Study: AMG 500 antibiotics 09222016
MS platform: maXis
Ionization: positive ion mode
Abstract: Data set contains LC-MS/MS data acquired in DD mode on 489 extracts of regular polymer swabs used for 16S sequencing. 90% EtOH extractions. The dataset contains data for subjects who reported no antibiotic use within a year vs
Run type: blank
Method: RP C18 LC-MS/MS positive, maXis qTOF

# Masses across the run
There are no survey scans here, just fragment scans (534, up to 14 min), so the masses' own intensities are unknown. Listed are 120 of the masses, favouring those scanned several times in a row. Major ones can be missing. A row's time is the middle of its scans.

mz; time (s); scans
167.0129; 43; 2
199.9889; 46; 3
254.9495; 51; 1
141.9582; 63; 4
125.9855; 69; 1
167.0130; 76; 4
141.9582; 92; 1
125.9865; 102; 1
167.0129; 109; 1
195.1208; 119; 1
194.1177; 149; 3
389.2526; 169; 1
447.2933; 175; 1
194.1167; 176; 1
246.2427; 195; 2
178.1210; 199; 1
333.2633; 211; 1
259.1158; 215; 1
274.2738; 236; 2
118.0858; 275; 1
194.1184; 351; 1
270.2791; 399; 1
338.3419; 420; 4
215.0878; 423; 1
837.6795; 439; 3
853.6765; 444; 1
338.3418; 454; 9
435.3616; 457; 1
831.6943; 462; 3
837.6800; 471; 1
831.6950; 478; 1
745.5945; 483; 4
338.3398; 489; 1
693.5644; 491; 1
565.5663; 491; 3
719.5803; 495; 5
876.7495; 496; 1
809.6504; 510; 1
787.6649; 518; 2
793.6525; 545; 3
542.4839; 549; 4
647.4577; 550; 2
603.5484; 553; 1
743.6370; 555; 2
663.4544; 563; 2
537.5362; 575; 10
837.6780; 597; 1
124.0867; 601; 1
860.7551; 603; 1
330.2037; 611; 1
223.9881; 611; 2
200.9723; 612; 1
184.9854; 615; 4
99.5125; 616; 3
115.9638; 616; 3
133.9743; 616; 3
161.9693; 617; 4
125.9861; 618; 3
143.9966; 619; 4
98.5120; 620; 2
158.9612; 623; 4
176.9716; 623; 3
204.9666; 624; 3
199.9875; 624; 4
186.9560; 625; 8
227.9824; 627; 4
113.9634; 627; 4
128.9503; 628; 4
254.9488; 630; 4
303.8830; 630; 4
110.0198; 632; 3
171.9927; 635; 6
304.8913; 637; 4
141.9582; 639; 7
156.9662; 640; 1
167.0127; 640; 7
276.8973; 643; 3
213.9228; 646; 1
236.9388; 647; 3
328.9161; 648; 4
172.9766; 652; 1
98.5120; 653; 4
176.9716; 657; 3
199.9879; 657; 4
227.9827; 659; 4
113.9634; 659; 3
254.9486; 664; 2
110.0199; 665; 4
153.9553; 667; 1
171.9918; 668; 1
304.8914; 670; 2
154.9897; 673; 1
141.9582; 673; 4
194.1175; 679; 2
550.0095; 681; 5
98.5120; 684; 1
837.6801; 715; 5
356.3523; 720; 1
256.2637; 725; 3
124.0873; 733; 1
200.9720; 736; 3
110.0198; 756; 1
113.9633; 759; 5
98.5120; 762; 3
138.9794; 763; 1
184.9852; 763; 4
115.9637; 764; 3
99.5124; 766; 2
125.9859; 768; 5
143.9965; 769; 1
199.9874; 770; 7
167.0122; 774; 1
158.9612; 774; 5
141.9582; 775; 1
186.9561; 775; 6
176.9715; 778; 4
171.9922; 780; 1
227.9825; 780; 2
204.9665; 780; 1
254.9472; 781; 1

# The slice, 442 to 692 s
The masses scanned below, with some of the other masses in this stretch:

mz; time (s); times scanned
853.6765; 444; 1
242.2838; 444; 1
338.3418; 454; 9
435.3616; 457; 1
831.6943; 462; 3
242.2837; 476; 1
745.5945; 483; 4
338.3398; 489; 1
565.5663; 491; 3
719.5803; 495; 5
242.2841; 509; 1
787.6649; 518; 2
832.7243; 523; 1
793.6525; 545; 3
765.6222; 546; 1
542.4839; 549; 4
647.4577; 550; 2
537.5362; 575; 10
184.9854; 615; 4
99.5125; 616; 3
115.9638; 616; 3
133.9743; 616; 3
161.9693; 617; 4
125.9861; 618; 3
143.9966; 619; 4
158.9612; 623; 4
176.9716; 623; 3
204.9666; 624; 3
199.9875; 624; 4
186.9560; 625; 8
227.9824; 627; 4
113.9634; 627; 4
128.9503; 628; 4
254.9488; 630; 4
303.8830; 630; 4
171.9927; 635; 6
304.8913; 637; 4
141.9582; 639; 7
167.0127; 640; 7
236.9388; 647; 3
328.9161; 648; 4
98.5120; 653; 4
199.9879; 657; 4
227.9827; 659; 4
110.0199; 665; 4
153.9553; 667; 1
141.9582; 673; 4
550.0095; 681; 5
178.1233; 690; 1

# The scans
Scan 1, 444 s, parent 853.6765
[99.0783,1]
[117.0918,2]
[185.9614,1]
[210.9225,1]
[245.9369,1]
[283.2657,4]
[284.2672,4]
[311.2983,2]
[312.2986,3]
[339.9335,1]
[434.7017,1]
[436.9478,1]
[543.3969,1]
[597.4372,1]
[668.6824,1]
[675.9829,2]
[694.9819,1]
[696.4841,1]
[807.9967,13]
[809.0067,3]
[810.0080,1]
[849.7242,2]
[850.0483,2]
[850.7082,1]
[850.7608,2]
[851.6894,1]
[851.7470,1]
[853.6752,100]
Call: Ion formula probably C48H94NaO10+. This ion alone may not settle the call.

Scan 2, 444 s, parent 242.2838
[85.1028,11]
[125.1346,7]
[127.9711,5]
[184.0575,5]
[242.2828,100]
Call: Ion formula probably C16H36N+. A better scan would help confirm this.

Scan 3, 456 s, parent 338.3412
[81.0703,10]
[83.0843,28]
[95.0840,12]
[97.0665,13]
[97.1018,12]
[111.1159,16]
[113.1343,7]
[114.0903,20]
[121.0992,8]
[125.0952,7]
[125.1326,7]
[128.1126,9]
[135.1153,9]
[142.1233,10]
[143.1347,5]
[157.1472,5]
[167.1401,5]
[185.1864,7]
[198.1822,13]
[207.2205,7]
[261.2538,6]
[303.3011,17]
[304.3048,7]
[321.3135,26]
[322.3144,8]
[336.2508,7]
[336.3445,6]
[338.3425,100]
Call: Composition C22H44NO+; not identified further. A better scan would help confirm this.

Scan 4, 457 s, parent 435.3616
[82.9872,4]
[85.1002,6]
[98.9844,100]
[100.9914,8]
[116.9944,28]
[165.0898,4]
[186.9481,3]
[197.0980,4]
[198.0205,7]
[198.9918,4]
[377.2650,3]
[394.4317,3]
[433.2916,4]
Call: C24H52O4P+; most likely C24H51O4P as [M+H]+. No structure assigned. Class: Organic phosphoric acids and derivatives.
Assigned peaks: 85.1002 = C6H13+; 98.9844 = H4O4P+

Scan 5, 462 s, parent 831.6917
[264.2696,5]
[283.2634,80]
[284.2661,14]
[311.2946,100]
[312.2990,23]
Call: Ion formula probably C48H95O10+. This ion alone may not settle the call.
Assigned peaks: 283.2634 = C18H35O2+; 311.2946 = C20H39O2+

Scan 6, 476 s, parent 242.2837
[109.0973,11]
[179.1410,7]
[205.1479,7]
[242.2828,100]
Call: Composition C16H36N+; not identified further.

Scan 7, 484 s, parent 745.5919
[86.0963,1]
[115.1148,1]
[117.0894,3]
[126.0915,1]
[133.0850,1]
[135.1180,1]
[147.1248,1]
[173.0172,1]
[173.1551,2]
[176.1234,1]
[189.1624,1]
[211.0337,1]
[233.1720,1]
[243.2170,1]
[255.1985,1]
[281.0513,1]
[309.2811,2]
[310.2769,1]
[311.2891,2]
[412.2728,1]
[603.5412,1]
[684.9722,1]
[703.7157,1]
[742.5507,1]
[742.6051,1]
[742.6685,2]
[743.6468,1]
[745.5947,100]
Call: No formula scored well. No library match.

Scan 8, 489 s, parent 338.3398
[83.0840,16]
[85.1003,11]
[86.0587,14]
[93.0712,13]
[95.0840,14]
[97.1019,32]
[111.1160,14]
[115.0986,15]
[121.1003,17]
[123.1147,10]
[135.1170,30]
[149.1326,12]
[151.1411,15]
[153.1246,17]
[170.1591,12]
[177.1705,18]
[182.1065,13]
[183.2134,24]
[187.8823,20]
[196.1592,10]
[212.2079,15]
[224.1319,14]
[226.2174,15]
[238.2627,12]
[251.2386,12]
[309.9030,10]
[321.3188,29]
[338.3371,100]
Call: No formula scored well. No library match.

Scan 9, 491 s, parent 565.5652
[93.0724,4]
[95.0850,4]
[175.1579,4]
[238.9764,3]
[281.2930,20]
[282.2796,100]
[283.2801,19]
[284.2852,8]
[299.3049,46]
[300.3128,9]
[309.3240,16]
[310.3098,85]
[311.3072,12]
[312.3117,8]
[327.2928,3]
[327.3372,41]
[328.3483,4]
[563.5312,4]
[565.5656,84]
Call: Likely N-[2-(hexadecanoylamino)ethyl]octadecanamide, CCCCCCCCCCCCCCCCCC(=O)NCCNC(=O)CCCCCCCCCCCCCCC or a close isomer (C36H72N2O2, [M+H]+).
Assigned peaks: 95.0850 = C7H11+; 282.2796 = C18H36NO+; 299.3049 = C18H39N2O+; 310.3098 = C20H40NO+; 311.3072 = C19H39N2O+; 327.3372 = C20H43N2O+; 565.5656 = precursor

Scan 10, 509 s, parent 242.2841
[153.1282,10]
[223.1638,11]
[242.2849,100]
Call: Composition C16H36N+; not identified further. A better scan would help confirm this.

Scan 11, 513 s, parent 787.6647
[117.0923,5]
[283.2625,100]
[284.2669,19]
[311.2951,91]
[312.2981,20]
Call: [M+H]+ of C46H90O9; a weak lead is CCCCCCCCCCCCCCCCCC(=O)OCCOCCOCCOCCOCCOCCOC(=O)CCCCCCCCCCCCCCC or something close to it.
Assigned peaks: 283.2625 = C18H35O2+; 311.2951 = C20H39O2+

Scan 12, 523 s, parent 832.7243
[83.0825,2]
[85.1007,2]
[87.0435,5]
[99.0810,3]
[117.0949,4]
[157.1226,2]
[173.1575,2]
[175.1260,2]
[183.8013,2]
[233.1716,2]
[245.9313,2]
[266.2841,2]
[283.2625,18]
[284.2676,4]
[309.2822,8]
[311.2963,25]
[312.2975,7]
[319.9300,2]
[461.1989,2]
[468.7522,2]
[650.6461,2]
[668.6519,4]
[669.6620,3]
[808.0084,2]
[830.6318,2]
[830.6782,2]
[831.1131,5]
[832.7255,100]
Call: No formula scored well. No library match.

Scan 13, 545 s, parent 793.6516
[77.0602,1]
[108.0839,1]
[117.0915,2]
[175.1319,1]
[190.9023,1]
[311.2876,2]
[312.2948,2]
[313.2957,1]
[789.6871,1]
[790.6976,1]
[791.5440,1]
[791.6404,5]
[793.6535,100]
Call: No formula scored well. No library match.

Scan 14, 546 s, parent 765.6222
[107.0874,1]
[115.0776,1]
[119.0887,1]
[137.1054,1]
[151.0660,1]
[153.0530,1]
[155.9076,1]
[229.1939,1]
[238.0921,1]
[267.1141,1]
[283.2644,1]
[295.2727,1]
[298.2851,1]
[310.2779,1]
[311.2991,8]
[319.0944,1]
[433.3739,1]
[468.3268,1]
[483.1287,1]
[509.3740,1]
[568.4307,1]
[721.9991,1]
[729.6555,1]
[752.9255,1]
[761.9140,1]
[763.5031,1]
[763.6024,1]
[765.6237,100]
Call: Ion formula probably C44H86NaO8+. This ion alone may not settle the call.

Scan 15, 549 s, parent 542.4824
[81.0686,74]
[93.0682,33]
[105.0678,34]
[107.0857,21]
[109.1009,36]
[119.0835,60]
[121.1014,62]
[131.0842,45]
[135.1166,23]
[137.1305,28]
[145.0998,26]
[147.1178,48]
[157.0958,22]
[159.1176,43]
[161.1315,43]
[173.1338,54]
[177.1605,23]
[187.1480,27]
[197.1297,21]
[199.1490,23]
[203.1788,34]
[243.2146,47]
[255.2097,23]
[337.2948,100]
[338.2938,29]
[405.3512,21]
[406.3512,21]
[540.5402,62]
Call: No formula scored well. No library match.

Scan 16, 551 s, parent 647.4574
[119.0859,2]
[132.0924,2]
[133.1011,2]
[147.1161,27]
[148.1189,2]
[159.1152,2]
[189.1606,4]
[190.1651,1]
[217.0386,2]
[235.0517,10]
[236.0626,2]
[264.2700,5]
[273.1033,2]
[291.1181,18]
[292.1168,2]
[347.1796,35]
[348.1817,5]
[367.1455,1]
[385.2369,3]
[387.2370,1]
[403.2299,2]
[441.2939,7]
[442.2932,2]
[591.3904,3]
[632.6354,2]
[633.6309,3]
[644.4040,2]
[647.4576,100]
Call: [M+H]+ of C42H63O3P; best candidate, uncertain: Irgafos 168, CC(C)(C)c1ccc(OP(Oc2ccc(C(C)(C)C)cc2C(C)(C)C)Oc2ccc(C(C)(C)C)cc2C(C)(C)C)c(C(C)(C)C)c1. Class: Benzene and substituted derivatives.
Assigned peaks: 119.0859 = C9H11+; 133.1011 = C10H13+; 147.1161 = C11H15+; 235.0517 = C12H12O3P+; 291.1181 = C23H15+; 347.1796 = C27H23+; 367.1455 = C22H24O3P+; 647.4576 = precursor
Structure candidates for C42H63O3P [M+H]+, most likely first: Irgafos 168, CC(C)(C)c1ccc(OP(Oc2ccc(C(C)(C)C)cc2C(C)(C)C)Oc2ccc(C(C)(C)C)cc2C(C)(C)C)c(C(C)(C)C)c1: 66%; tris[2-tert-butyl-4-(2-methylpropyl)phenyl] phosphite, CC(C)Cc1ccc(OP(Oc2ccc(CC(C)C)cc2C(C)(C)C)Oc2ccc(CC(C)C)cc2C(C)(C)C)c(C(C)(C)C)c1: 3%; other: 31%

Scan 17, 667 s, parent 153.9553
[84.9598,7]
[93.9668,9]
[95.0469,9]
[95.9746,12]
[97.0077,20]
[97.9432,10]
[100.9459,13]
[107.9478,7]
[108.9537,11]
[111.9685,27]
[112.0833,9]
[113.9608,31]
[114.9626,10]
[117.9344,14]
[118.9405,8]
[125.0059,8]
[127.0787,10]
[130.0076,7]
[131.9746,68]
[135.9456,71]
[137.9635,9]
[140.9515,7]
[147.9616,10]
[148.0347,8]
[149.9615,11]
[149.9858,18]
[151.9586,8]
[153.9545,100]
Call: Mass differences fit H2O to 135.9456, 2 H2O to 117.9344. No formula scored well. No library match.

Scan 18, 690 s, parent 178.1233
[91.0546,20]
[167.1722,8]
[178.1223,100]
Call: Ion formula probably C11H16NO+. A better scan would help confirm this.
Assigned peaks: 91.0546 = C7H7+ (C4H9NO lost); 178.1223 = precursor

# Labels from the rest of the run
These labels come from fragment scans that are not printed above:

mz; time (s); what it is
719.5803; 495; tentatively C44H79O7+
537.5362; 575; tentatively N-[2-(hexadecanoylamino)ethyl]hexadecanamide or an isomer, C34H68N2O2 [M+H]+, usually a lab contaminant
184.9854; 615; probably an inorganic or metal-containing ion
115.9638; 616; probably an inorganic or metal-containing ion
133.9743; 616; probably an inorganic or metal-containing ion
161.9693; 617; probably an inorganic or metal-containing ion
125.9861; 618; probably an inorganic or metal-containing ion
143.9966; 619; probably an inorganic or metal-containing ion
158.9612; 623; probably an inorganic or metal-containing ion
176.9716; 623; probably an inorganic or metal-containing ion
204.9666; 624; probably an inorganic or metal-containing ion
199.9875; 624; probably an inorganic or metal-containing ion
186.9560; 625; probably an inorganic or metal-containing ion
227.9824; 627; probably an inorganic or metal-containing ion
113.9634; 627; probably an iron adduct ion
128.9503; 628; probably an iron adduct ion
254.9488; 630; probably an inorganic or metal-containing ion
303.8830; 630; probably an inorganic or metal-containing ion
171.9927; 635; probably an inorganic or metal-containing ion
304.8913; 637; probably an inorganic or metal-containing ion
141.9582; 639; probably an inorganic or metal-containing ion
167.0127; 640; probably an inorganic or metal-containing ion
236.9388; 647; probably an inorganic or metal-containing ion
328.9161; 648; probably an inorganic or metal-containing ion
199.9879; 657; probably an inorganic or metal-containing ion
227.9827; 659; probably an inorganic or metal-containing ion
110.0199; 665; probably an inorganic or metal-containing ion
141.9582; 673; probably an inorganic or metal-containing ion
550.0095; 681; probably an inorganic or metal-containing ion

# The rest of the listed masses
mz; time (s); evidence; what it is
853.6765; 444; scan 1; tentatively C48H94NaO10+
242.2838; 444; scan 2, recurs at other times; tentatively C16H36N+ (perhaps background, or a peak's tail)
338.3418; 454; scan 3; probably C22H44NO+
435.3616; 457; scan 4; probably C24H51O4P [M+H]+
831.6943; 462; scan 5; tentatively C48H95O10+
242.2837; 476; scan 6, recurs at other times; probably C16H36N+ (perhaps background, or a peak's tail)
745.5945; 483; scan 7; not assigned
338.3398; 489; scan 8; not assigned
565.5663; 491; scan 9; likely N-[2-(hexadecanoylamino)ethyl]octadecanamide or an isomer, C36H72N2O2 [M+H]+, usually a lab contaminant
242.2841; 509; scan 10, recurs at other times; probably C16H36N+ (perhaps background, or a peak's tail)
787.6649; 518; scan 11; tentatively CCCCCCCCCCCCCCCCCC(=O)OCCOCCOCCOCCOCCOCCOC(=O)CCCCCCCCCCCCCCC or an isomer, C46H90O9 [M+H]+, usually a lab contaminant
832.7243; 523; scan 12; not assigned
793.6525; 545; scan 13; not assigned
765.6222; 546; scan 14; tentatively C44H86NaO8+
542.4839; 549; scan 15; not assigned
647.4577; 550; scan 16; tentatively Irgafos 168, C42H63O3P [M+H]+, usually a lab contaminant
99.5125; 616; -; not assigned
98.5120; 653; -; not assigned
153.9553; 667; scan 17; not assigned
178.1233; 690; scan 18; tentatively C11H16NO+